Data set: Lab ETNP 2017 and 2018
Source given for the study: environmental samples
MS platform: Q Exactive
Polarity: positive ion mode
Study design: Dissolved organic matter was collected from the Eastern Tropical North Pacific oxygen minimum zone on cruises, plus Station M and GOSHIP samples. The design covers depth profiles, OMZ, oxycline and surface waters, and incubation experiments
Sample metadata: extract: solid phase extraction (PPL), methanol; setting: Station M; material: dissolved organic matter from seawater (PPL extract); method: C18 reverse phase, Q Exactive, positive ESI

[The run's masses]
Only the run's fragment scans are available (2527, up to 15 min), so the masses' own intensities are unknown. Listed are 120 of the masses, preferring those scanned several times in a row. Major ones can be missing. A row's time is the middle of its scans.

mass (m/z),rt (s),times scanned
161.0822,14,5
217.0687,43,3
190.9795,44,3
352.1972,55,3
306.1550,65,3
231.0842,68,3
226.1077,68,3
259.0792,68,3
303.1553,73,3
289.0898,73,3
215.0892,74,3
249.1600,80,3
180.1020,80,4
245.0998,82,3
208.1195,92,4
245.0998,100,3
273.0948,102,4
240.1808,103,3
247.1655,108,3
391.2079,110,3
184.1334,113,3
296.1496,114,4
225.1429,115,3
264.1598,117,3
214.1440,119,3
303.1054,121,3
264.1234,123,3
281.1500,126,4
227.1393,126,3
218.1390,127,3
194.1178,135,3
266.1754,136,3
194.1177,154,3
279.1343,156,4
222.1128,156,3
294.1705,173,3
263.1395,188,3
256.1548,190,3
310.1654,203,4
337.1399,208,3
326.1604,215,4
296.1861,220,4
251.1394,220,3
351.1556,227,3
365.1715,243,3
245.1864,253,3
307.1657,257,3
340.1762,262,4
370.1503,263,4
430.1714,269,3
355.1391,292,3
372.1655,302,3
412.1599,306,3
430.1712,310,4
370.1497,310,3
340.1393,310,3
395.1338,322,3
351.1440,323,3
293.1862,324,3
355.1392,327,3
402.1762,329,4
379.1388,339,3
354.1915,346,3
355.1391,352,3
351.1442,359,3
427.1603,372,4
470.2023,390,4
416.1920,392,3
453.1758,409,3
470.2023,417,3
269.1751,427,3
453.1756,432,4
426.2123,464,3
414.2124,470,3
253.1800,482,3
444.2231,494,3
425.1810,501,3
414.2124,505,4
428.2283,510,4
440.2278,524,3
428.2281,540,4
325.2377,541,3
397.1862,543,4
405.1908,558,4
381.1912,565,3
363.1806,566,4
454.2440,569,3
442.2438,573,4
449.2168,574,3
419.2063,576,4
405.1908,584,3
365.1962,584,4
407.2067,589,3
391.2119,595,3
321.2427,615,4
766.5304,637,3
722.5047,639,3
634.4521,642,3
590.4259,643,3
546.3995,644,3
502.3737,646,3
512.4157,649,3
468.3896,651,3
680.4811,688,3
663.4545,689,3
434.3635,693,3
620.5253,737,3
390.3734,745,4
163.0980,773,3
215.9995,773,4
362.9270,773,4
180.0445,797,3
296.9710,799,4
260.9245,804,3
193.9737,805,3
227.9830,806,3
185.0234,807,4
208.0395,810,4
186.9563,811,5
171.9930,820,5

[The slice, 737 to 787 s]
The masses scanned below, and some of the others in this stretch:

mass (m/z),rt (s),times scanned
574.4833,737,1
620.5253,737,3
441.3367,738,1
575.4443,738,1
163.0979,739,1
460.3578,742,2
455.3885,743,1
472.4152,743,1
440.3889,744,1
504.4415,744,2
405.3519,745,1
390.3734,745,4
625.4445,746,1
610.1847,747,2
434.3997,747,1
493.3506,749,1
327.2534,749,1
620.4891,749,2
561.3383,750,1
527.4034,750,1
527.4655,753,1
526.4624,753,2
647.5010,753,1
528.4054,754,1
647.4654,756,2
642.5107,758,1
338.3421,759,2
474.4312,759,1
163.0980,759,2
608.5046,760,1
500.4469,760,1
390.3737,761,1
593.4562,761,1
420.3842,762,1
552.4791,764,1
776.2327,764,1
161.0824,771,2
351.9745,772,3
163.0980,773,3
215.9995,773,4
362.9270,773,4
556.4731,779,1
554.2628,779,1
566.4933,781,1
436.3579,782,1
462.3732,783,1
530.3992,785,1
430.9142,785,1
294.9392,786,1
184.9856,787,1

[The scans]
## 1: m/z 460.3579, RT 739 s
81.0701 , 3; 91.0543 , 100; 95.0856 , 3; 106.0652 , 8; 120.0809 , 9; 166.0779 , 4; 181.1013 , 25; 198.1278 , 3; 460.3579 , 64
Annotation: Ion formula probably C32H46NO+. (p = 0.78).
Fragment ions:
- 91.0543 = C7H7+
- 106.0652 = C7H8N+
- 120.0809 = C8H10N+
- 181.1013 = C14H13+
- 460.3579 = C32H46NO+ precursor

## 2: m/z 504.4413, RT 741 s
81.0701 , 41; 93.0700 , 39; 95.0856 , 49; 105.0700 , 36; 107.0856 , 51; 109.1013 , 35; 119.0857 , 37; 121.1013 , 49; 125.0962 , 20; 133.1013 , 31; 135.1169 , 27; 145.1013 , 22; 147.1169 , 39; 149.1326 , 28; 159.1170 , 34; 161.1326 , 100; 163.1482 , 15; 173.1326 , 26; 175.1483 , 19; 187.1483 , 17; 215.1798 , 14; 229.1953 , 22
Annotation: Ion formula C32H58NO3+; adduct and structure open. (p = 0.95).
Fragment ions:
- 81.0701 = C6H9+
- 93.0700 = C7H9+
- 95.0856 = C7H11+
- 105.0700 = C8H9+
- 107.0856 = C8H11+
- 109.1013 = C8H13+
- 119.0857 = C9H11+
- 121.1013 = C9H13+
- 125.0962 = C8H13O+
- 133.1013 = C10H13+
- 135.1169 = C10H15+
- 145.1013 = C11H13+
- 147.1169 = C11H15+
- 149.1326 = C11H17+
- 159.1170 = C12H15+
- 161.1326 = C12H17+
- 163.1482 = C12H19+
- 173.1326 = C13H17+
- 175.1483 = C13H19+
- 187.1483 = C14H19+
- 215.1798 = C16H23+
- 229.1953 = C17H25+

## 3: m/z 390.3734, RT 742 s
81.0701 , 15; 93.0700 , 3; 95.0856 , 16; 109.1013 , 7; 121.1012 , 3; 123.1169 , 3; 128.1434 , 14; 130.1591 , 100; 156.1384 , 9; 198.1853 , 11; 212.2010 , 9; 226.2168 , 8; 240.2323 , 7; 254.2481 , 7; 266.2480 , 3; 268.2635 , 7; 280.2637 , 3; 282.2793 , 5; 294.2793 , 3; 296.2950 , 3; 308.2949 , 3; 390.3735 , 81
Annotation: C26H48NO+; most likely C26H47NO as [M+H]+. No structure assigned. (p = 0.97). Class: Fatty Acyls.
Possible structures for C26H47NO [M+H]+ (probability):
- N-octyloctadeca-9,12,15-trienamide, CCC=CCC=CCC=CCCCCCCCC(=O)NCCCCCCCC (44%)
- CCC=CCC=CCC=CCCCCCCCC(=O)N(CCCC)CCCC (in silico) (3%)
- not listed (53%)
Fragment ions:
- 81.0701 = C6H9+
- 95.0856 = C7H11+
- 109.1013 = C8H13+
- 128.1434 = C8H18N+
- 130.1591 = C8H20N+
- 156.1384 = C9H18NO+
- 198.1853 = C12H24NO+
- 212.2010 = C13H26NO+
- 226.2168 = C14H28NO+
- 240.2323 = C15H30NO+
- 254.2481 = C16H32NO+
- 268.2635 = C17H34NO+
- 282.2793 = C18H36NO+
- 390.3735 = C26H48NO+ precursor

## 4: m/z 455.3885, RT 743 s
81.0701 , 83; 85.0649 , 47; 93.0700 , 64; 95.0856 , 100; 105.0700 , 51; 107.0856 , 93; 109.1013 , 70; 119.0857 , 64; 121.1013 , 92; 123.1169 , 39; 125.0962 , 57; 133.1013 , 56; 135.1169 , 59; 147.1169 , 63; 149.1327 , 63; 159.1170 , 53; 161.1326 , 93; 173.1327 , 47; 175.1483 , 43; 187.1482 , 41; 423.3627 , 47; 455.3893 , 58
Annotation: Ion formula C31H51O2+; adduct and structure open. (p = 0.96). Class: Prenol lipids.
Fragment ions:
- 81.0701 = C6H9+
- 85.0649 = C5H9O+
- 93.0700 = C7H9+
- 95.0856 = C7H11+
- 105.0700 = C8H9+
- 107.0856 = C8H11+
- 109.1013 = C8H13+
- 119.0857 = C9H11+
- 121.1013 = C9H13+
- 123.1169 = C9H15+
- 125.0962 = C8H13O+
- 133.1013 = C10H13+
- 135.1169 = C10H15+
- 147.1169 = C11H15+
- 149.1327 = C11H17+
- 159.1170 = C12H15+
- 161.1326 = C12H17+
- 173.1327 = C13H17+
- 175.1483 = C13H19+
- 187.1482 = C14H19+
- 423.3627 = C30H47O+ loss of CH4O
- 455.3893 = C31H51O2+ precursor

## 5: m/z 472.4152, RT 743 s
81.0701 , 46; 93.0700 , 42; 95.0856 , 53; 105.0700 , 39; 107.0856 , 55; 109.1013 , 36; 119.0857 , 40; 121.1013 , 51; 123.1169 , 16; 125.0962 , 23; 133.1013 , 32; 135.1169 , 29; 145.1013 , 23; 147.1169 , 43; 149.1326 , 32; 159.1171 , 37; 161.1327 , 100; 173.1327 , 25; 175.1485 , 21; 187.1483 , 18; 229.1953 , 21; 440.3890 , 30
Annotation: Ion formula C31H54NO2+; adduct and structure open. (p = 1.00).
Fragment ions:
- 81.0701 = C6H9+
- 93.0700 = C7H9+
- 95.0856 = C7H11+
- 105.0700 = C8H9+
- 107.0856 = C8H11+
- 109.1013 = C8H13+
- 119.0857 = C9H11+
- 121.1013 = C9H13+
- 123.1169 = C9H15+
- 125.0962 = C8H13O+
- 133.1013 = C10H13+
- 135.1169 = C10H15+
- 145.1013 = C11H13+
- 147.1169 = C11H15+
- 149.1326 = C11H17+
- 159.1171 = C12H15+
- 161.1327 = C12H17+
- 173.1327 = C13H17+
- 175.1485 = C13H19+
- 187.1483 = C14H19+
- 229.1953 = C17H25+
- 440.3890 = C30H50NO+ loss of CH4O

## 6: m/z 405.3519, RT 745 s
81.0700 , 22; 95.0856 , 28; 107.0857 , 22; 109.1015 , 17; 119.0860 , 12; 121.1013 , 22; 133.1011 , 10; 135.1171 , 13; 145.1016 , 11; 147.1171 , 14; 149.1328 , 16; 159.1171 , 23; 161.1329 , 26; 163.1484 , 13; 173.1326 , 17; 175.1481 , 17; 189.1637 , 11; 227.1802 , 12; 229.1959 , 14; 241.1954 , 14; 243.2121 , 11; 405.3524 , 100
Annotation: Ion formula C30H45+; adduct and structure open. (p = 0.98).
Possible structures for C30H48O2 [M+H-2H2O]+ (probability):
- Ganodermadiol, CC(=CCCC(C)C1CCC2(C)C3=CCC4C(C)(CCC(O)C4(C)C)C3=CCC12C)CO (11%)
- not listed (89%)
Fragment ions:
- 81.0700 = C6H9+
- 95.0856 = C7H11+
- 107.0857 = C8H11+
- 109.1015 = C8H13+
- 119.0860 = C9H11+
- 121.1013 = C9H13+
- 133.1011 = C10H13+
- 135.1171 = C10H15+
- 145.1016 = C11H13+
- 147.1171 = C11H15+
- 149.1328 = C11H17+
- 159.1171 = C12H15+
- 161.1329 = C12H17+
- 163.1484 = C12H19+
- 173.1326 = C13H17+
- 175.1481 = C13H19+
- 189.1637 = C14H21+
- 227.1802 = C17H23+
- 229.1959 = C17H25+
- 241.1954 = C18H25+
- 405.3524 = C30H45+ precursor

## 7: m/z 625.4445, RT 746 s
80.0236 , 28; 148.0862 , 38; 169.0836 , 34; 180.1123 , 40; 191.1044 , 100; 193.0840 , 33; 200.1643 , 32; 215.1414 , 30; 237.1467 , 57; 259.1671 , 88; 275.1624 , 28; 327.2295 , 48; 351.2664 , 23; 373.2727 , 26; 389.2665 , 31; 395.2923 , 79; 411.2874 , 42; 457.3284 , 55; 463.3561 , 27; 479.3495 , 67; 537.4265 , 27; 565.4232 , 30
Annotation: Ion formula probably C37H62NaO6+. This ion alone may not settle the call. (p = 0.71).
Fragment ions:
- 169.0836 = C7H14NaO3+
- 191.1044 = C10H16NaO2+
- 193.0840 = C9H14NaO3+
- 215.1414 = C13H20NaO+
- 237.1467 = C12H22NaO3+
- 259.1671 = C15H24NaO2+
- 275.1624 = C15H24NaO3+
- 327.2295 = C20H32NaO2+
- 351.2664 = C23H36NaO+
- 373.2727 = C22H38NaO3+
- 389.2665 = C22H38NaO4+
- 395.2923 = C25H40NaO2+
- 411.2874 = C25H40NaO3+
- 457.3284 = C27H46NaO4+
- 463.3561 = C30H48NaO2+
- 479.3495 = C30H48NaO3+
- 565.4232 = C35H58NaO4+ loss of C2H4O2

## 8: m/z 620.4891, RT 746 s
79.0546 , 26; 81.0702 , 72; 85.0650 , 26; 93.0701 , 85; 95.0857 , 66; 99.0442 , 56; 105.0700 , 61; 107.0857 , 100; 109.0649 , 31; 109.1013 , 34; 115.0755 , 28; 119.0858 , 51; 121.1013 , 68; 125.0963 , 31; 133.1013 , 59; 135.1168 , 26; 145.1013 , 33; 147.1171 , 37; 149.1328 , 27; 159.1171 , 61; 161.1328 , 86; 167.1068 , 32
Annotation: Ion formula probably C37H66NO6+. (p = 0.72).
Fragment ions:
- 79.0546 = C6H7+
- 81.0702 = C6H9+
- 85.0650 = C5H9O+
- 93.0701 = C7H9+
- 95.0857 = C7H11+
- 99.0442 = C5H7O2+
- 105.0700 = C8H9+
- 107.0857 = C8H11+
- 109.0649 = C7H9O+
- 109.1013 = C8H13+
- 115.0755 = C6H11O2+
- 119.0858 = C9H11+
- 121.1013 = C9H13+
- 125.0963 = C8H13O+
- 133.1013 = C10H13+
- 135.1168 = C10H15+
- 145.1013 = C11H13+
- 147.1171 = C11H15+
- 149.1328 = C11H17+
- 159.1171 = C12H15+
- 161.1328 = C12H17+
- 167.1068 = C10H15O2+

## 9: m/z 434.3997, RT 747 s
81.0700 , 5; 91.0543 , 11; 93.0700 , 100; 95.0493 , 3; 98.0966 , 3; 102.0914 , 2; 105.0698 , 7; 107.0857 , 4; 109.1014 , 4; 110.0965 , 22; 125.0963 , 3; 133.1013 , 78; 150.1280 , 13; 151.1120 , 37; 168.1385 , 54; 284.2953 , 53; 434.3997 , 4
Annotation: Ion formula probably C28H52NO2+. (p = 0.84).
Fragment ions:
- 81.0700 = C6H9+
- 91.0543 = C7H7+
- 93.0700 = C7H9+
- 105.0698 = C8H9+
- 109.1014 = C8H13+
- 110.0965 = C7H12N+
- 133.1013 = C10H13+
- 150.1280 = C10H16N+
- 151.1120 = C10H15O+
- 168.1385 = C10H18NO+
- 284.2953 = C18H38NO+
- 434.3997 = C28H52NO2+ precursor

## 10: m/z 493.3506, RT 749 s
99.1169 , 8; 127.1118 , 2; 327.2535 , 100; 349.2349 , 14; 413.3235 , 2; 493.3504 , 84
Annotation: Ion formula probably C27H50NaO6+.
Fragment ions:
- 99.1169 = C7H15+
- 327.2535 = C19H35O4+
- 349.2349 = C19H34NaO4+
- 493.3504 = C27H50NaO6+ precursor

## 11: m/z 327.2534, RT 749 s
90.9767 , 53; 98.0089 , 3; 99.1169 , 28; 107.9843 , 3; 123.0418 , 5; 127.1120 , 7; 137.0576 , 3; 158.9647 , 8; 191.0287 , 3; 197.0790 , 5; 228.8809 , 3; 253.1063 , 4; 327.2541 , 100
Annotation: Small ions: 127.1120 C8H15O+, 99.1169 C7H15+. Formula: undetermined. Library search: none.

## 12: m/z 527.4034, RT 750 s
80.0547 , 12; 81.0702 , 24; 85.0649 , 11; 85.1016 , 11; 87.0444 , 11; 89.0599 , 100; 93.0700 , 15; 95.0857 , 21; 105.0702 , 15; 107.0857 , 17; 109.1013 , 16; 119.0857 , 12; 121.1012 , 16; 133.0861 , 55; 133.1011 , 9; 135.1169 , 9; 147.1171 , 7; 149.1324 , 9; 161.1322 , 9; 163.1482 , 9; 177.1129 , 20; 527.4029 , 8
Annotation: Small ions: 163.1482 C12H19+, 161.1322 C12H17+, 149.1324 C11H17+, 147.1171 C11H15+, 135.1169 C10H15+, 133.1011 C10H13+, 133.0861 C6H13O3+, 121.1012 C9H13+, 119.0857 C9H11+, 109.1013 C8H13+, 107.0857 C8H11+, 105.0702 C8H9+, 95.0857 C7H11+, 93.0700 C7H9+, 89.0599 C4H9O2+, 87.0444 C4H7O2+, 85.1016 C6H13+, 85.0649 C5H9O+, 81.0702 C6H9+. Commonly read as 133.0861 (polyethylene glycol unit), 89.0599 (polyethylene glycol unit), though other structures fit. Formula: undetermined. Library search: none.

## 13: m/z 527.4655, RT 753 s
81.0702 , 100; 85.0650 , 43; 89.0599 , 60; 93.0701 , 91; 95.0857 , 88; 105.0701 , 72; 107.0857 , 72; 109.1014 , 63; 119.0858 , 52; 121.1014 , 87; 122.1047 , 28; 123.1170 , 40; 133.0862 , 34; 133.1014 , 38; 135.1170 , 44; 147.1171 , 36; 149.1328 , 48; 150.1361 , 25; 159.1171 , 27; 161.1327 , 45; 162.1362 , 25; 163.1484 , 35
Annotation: Small ions: 163.1484 C12H19+, 161.1327 C12H17+, 159.1171 C12H15+, 149.1328 C11H17+, 147.1171 C11H15+, 135.1170 C10H15+, 133.1014 C10H13+, 133.0862 C6H13O3+, 123.1170 C9H15+, 121.1014 C9H13+, 119.0858 C9H11+, 109.1014 C8H13+, 107.0857 C8H11+, 105.0701 C8H9+, 95.0857 C7H11+, 93.0701 C7H9+, 89.0599 C4H9O2+, 85.0650 C5H9O+, 81.0702 C6H9+. Commonly read as 133.0862 (polyethylene glycol unit), 89.0599 (polyethylene glycol unit), though other structures fit. Formula: undetermined. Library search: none.

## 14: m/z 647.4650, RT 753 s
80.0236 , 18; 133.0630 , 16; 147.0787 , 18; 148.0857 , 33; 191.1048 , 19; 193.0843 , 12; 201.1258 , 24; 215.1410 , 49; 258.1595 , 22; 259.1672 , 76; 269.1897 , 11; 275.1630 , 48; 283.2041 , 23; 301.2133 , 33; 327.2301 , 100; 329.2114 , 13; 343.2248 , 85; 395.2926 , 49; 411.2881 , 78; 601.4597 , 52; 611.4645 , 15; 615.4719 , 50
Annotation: Precursor loses CH2O2 to 601.4597. Tentative formulas, best first: C40H64NaO5+ 0.13. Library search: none.

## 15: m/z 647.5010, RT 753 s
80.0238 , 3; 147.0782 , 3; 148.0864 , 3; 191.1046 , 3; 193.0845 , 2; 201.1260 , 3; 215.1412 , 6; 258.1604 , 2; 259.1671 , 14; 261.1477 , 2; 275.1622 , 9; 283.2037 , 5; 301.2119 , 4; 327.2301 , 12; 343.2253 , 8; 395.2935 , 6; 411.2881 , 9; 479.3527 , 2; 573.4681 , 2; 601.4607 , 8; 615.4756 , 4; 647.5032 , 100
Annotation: Precursor loses CH4O to 615.4756, C2H6O to 601.4607. Formula: undetermined. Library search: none.

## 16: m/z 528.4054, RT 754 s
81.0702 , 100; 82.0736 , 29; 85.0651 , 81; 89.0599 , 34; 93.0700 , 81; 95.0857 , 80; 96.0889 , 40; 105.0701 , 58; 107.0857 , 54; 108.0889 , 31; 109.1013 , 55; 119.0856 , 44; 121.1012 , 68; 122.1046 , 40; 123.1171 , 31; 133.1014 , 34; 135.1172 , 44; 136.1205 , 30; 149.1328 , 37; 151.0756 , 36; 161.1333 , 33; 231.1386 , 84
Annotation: Ion formula probably C33H54NO4+. (p = 0.57).
Fragment ions:
- 81.0702 = C6H9+
- 85.0651 = C5H9O+
- 93.0700 = C7H9+
- 95.0857 = C7H11+
- 105.0701 = C8H9+
- 107.0857 = C8H11+
- 109.1013 = C8H13+
- 119.0856 = C9H11+
- 121.1012 = C9H13+
- 123.1171 = C9H15+
- 133.1014 = C10H13+
- 135.1172 = C10H15+
- 149.1328 = C11H17+
- 151.0756 = C9H11O2+
- 161.1333 = C12H17+
- 231.1386 = C15H19O2+

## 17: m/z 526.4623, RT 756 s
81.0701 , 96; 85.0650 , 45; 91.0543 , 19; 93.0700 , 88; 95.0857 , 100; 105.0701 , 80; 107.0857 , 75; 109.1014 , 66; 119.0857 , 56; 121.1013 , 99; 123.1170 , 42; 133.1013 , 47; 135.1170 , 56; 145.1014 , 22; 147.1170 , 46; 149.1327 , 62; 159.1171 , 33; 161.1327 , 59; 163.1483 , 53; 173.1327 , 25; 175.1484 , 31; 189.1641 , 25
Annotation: Best formula C35H59NO2 as [M+H]+; not identified further.
Fragment ions:
- 81.0701 = C6H9+
- 85.0650 = C5H9O+
- 91.0543 = C7H7+
- 93.0700 = C7H9+
- 95.0857 = C7H11+
- 105.0701 = C8H9+
- 107.0857 = C8H11+
- 109.1014 = C8H13+
- 119.0857 = C9H11+
- 121.1013 = C9H13+
- 123.1170 = C9H15+
- 133.1013 = C10H13+
- 135.1170 = C10H15+
- 145.1014 = C11H13+
- 147.1170 = C11H15+
- 149.1327 = C11H17+
- 159.1171 = C12H15+
- 161.1327 = C12H17+
- 163.1483 = C12H19+
- 173.1327 = C13H17+
- 175.1484 = C13H19+
- 189.1641 = C14H21+

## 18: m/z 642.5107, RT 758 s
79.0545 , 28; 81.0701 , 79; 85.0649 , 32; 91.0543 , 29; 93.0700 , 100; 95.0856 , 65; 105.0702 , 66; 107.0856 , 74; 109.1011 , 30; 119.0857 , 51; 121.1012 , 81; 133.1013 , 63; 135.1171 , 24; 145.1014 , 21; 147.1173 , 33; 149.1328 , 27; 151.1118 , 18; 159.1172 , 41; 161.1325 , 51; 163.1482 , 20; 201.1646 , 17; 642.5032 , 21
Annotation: Ion formula probably C40H68NO5+. (p = 0.65).
Fragment ions:
- 79.0545 = C6H7+
- 81.0701 = C6H9+
- 85.0649 = C5H9O+
- 91.0543 = C7H7+
- 93.0700 = C7H9+
- 95.0856 = C7H11+
- 105.0702 = C8H9+
- 107.0856 = C8H11+
- 109.1011 = C8H13+
- 119.0857 = C9H11+
- 121.1012 = C9H13+
- 133.1013 = C10H13+
- 135.1171 = C10H15+
- 145.1014 = C11H13+
- 147.1173 = C11H15+
- 149.1328 = C11H17+
- 151.1118 = C10H15O+
- 159.1172 = C12H15+
- 161.1325 = C12H17+
- 163.1482 = C12H19+
- 201.1646 = C15H21+
- 642.5032 = C40H68NO5+ precursor

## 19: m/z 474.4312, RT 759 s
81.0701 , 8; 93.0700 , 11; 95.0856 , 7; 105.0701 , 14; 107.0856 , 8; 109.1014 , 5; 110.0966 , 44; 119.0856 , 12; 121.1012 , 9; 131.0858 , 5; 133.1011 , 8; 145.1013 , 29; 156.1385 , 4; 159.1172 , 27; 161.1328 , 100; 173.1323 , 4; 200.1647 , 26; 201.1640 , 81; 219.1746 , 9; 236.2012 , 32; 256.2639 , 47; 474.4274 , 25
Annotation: Ion formula probably C31H56NO2+. (p = 0.83).
Fragment ions:
- 81.0701 = C6H9+
- 93.0700 = C7H9+
- 95.0856 = C7H11+
- 105.0701 = C8H9+
- 107.0856 = C8H11+
- 109.1014 = C8H13+
- 110.0966 = C7H12N+
- 119.0856 = C9H11+
- 121.1012 = C9H13+
- 131.0858 = C10H11+
- 133.1011 = C10H13+
- 145.1013 = C11H13+
- 156.1385 = C9H18NO+
- 159.1172 = C12H15+
- 161.1328 = C12H17+
- 173.1323 = C13H17+
- 200.1647 = C11H22NO2+
- 201.1640 = C15H21+
- 219.1746 = C15H23O+
- 236.2012 = C15H26NO+
- 256.2639 = C16H34NO+
- 474.4274 = C31H56NO2+ precursor

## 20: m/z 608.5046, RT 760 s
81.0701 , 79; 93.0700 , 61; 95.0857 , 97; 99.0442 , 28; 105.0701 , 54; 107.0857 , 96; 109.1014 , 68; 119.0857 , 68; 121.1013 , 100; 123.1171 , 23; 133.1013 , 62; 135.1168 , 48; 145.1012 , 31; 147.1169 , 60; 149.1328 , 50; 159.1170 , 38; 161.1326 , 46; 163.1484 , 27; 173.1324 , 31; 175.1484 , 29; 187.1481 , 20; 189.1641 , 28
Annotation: Ion formula probably C40H66NO3+. (p = 0.59).
Fragment ions:
- 81.0701 = C6H9+
- 93.0700 = C7H9+
- 95.0857 = C7H11+
- 99.0442 = C5H7O2+
- 105.0701 = C8H9+
- 107.0857 = C8H11+
- 109.1014 = C8H13+
- 119.0857 = C9H11+
- 121.1013 = C9H13+
- 123.1171 = C9H15+
- 133.1013 = C10H13+
- 135.1168 = C10H15+
- 145.1012 = C11H13+
- 147.1169 = C11H15+
- 149.1328 = C11H17+
- 159.1170 = C12H15+
- 161.1326 = C12H17+
- 163.1484 = C12H19+
- 173.1324 = C13H17+
- 175.1484 = C13H19+
- 187.1481 = C14H19+
- 189.1641 = C14H21+

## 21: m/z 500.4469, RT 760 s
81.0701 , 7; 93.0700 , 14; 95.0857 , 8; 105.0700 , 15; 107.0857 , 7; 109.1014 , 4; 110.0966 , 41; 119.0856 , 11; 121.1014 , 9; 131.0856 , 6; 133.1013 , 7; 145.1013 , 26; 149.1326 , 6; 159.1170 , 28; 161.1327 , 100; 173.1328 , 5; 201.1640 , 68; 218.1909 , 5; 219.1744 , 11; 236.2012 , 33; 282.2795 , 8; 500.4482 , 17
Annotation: Ion formula C33H58NO2+; adduct and structure open. (p = 0.91).
Fragment ions:
- 81.0701 = C6H9+
- 93.0700 = C7H9+
- 95.0857 = C7H11+
- 105.0700 = C8H9+
- 107.0857 = C8H11+
- 109.1014 = C8H13+
- 110.0966 = C7H12N+
- 119.0856 = C9H11+
- 121.1014 = C9H13+
- 131.0856 = C10H11+
- 133.1013 = C10H13+
- 145.1013 = C11H13+
- 149.1326 = C11H17+
- 159.1170 = C12H15+
- 161.1327 = C12H17+
- 173.1328 = C13H17+
- 201.1640 = C15H21+
- 218.1909 = C15H24N+
- 219.1744 = C15H23O+
- 236.2012 = C15H26NO+
- 282.2795 = C18H36NO+
- 500.4482 = C33H58NO2+ precursor

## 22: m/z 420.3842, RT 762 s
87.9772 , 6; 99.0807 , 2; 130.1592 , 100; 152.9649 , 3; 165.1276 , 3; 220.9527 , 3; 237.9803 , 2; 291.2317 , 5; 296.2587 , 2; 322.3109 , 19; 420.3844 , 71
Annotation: C27H50NO2+; most likely C27H49NO2 as [M+H]+. No structure assigned. (p = 0.94). Class: Fatty Acyls.
Possible structures for C27H49NO2 [M+H]+ (probability):
- CCCCCCCCNC(=O)CCCCCCCCc1oc(CCCCC)cc1C (in silico) (11%)
- not listed (89%)
Fragment ions:
- 130.1592 = C8H20N+
- 291.2317 = C19H31O2+
- 322.3109 = C21H40NO+ loss of C6H10O
- 420.3844 = C27H50NO2+ precursor

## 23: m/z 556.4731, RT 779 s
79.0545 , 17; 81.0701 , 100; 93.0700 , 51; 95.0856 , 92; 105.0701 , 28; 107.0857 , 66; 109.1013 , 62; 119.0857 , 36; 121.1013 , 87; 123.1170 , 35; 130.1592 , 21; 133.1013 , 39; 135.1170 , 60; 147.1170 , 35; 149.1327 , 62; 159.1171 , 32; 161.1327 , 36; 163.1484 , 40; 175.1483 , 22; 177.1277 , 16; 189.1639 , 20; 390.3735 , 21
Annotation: Ion formula C36H62NO3+; adduct and structure open. (p = 0.96).
Fragment ions:
- 79.0545 = C6H7+
- 81.0701 = C6H9+
- 93.0700 = C7H9+
- 95.0856 = C7H11+
- 105.0701 = C8H9+
- 107.0857 = C8H11+
- 109.1013 = C8H13+
- 119.0857 = C9H11+
- 121.1013 = C9H13+
- 123.1170 = C9H15+
- 130.1592 = C8H20N+
- 133.1013 = C10H13+
- 135.1170 = C10H15+
- 147.1170 = C11H15+
- 149.1327 = C11H17+
- 159.1171 = C12H15+
- 161.1327 = C12H17+
- 163.1484 = C12H19+
- 175.1483 = C13H19+
- 177.1277 = C12H17O+
- 189.1639 = C14H21+
- 390.3735 = C26H48NO+

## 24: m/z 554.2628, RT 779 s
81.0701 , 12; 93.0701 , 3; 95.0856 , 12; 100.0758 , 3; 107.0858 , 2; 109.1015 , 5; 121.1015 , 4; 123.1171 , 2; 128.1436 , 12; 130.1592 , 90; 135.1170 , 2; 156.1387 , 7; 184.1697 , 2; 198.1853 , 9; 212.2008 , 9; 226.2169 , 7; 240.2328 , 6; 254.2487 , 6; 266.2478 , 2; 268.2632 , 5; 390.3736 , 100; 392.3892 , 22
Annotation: Small ions: 156.1387 C9H18NO+, 130.1592 C8H20N+, 128.1436 C8H18N+, 95.0856 C7H11+, 81.0701 C6H9+. Formula: undetermined. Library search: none.

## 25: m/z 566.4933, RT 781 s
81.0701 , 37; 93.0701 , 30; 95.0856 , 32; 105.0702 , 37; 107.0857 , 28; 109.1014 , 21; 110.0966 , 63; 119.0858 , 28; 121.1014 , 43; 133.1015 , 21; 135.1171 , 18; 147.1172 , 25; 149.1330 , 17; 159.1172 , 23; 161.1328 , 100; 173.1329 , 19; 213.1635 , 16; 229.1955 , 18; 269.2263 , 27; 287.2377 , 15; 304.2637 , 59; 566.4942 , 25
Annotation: Ion formula probably C38H64NO2+. (p = 0.81).
Fragment ions:
- 81.0701 = C6H9+
- 93.0701 = C7H9+
- 95.0856 = C7H11+
- 105.0702 = C8H9+
- 107.0857 = C8H11+
- 109.1014 = C8H13+
- 110.0966 = C7H12N+
- 119.0858 = C9H11+
- 121.1014 = C9H13+
- 133.1015 = C10H13+
- 135.1171 = C10H15+
- 147.1172 = C11H15+
- 149.1330 = C11H17+
- 159.1172 = C12H15+
- 161.1328 = C12H17+
- 173.1329 = C13H17+
- 213.1635 = C16H21+
- 229.1955 = C17H25+
- 269.2263 = C20H29+
- 287.2377 = C20H31O+
- 304.2637 = C20H34NO+
- 566.4942 = C38H64NO2+ precursor

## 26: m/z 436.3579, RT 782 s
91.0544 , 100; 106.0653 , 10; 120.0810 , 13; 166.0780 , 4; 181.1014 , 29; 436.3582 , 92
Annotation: Tentatively N,N-dibenzylhexadecanamide, CCCCCCCCCCCCCCCC(=O)N(Cc1ccccc1)Cc1ccccc1 or a related isomer (C30H45NO, [M+H]+). (p = 0.51).
Possible structures for C30H45NO [M+H]+ (probability):
- N,N-dibenzylhexadecanamide, CCCCCCCCCCCCCCCC(=O)N(Cc1ccccc1)Cc1ccccc1 (39%)
- not listed (61%)
Fragment ions:
- 91.0544 = C7H7+
- 106.0653 = C7H8N+
- 120.0810 = C8H10N+
- 181.1014 = C14H13+
- 436.3582 = C30H46NO+ precursor

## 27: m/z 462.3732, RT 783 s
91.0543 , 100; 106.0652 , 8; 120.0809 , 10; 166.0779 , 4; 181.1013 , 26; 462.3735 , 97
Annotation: A weak lead: FA 18:1 amide of dibenzylamine, C32H47NO, [M+H]+. (p = 0.53).
Fragment ions:
- 91.0543 = C7H7+
- 106.0652 = C7H8N+
- 120.0809 = C8H10N+
- 181.1013 = C14H13+
- 462.3735 = C32H48NO+ precursor

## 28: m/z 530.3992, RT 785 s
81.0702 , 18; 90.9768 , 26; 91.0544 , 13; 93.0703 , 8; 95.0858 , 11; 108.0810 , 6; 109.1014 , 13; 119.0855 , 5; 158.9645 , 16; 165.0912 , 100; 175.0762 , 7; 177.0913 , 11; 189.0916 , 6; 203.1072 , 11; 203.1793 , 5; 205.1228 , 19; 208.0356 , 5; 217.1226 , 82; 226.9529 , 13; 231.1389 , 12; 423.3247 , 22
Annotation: Small ions: 165.0912 C10H13O2+, 109.1014 C8H13+, 108.0810 C7H10N+, 95.0858 C7H11+, 93.0703 C7H9+, 91.0544 C7H7+, 81.0702 C6H9+. Tentative formulas, best first: C36H52NO2+ 0.34. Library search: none.

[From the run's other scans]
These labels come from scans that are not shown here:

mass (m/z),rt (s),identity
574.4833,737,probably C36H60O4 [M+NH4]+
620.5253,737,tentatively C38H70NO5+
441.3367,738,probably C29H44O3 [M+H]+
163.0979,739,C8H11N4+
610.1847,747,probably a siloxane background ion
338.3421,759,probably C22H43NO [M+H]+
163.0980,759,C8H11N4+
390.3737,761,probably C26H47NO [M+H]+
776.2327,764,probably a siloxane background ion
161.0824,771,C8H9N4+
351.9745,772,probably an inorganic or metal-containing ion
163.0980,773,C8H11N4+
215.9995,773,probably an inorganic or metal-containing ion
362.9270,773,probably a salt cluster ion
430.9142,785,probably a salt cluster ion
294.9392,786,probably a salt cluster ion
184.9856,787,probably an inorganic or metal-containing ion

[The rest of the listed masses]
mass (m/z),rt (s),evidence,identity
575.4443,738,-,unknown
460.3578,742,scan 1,tentatively C32H46NO+
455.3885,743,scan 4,C31H51O2+
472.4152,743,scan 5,C31H54NO2+
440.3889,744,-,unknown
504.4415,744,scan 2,C32H58NO3+
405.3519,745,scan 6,C30H45+
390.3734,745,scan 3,probably C26H47NO [M+H]+
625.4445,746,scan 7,tentatively C37H62NaO6+
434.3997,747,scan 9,tentatively C28H52NO2+
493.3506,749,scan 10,tentatively C27H50NaO6+
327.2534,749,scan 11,unknown
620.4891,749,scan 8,tentatively C37H66NO6+
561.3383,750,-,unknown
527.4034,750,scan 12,unknown
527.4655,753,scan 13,unknown
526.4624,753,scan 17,probably C35H59NO2 [M+H]+
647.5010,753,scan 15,unknown
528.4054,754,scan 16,tentatively C33H54NO4+
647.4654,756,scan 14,unknown
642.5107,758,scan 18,tentatively C40H68NO5+
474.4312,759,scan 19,tentatively C31H56NO2+
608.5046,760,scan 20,tentatively C40H66NO3+
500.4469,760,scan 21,C33H58NO2+
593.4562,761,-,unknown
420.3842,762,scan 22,probably C27H49NO2 [M+H]+
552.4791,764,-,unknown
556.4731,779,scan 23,C36H62NO3+
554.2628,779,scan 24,unknown
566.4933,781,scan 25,tentatively C38H64NO2+
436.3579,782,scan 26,"tentatively N,N-dibenzylhexadecanamide or an isomer, C30H45NO [M+H]+, usually a lab contaminant"
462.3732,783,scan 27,"tentatively FA 18:1 amide of dibenzylamine, C32H47NO [M+H]+, usually a lab contaminant"
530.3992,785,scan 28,unknown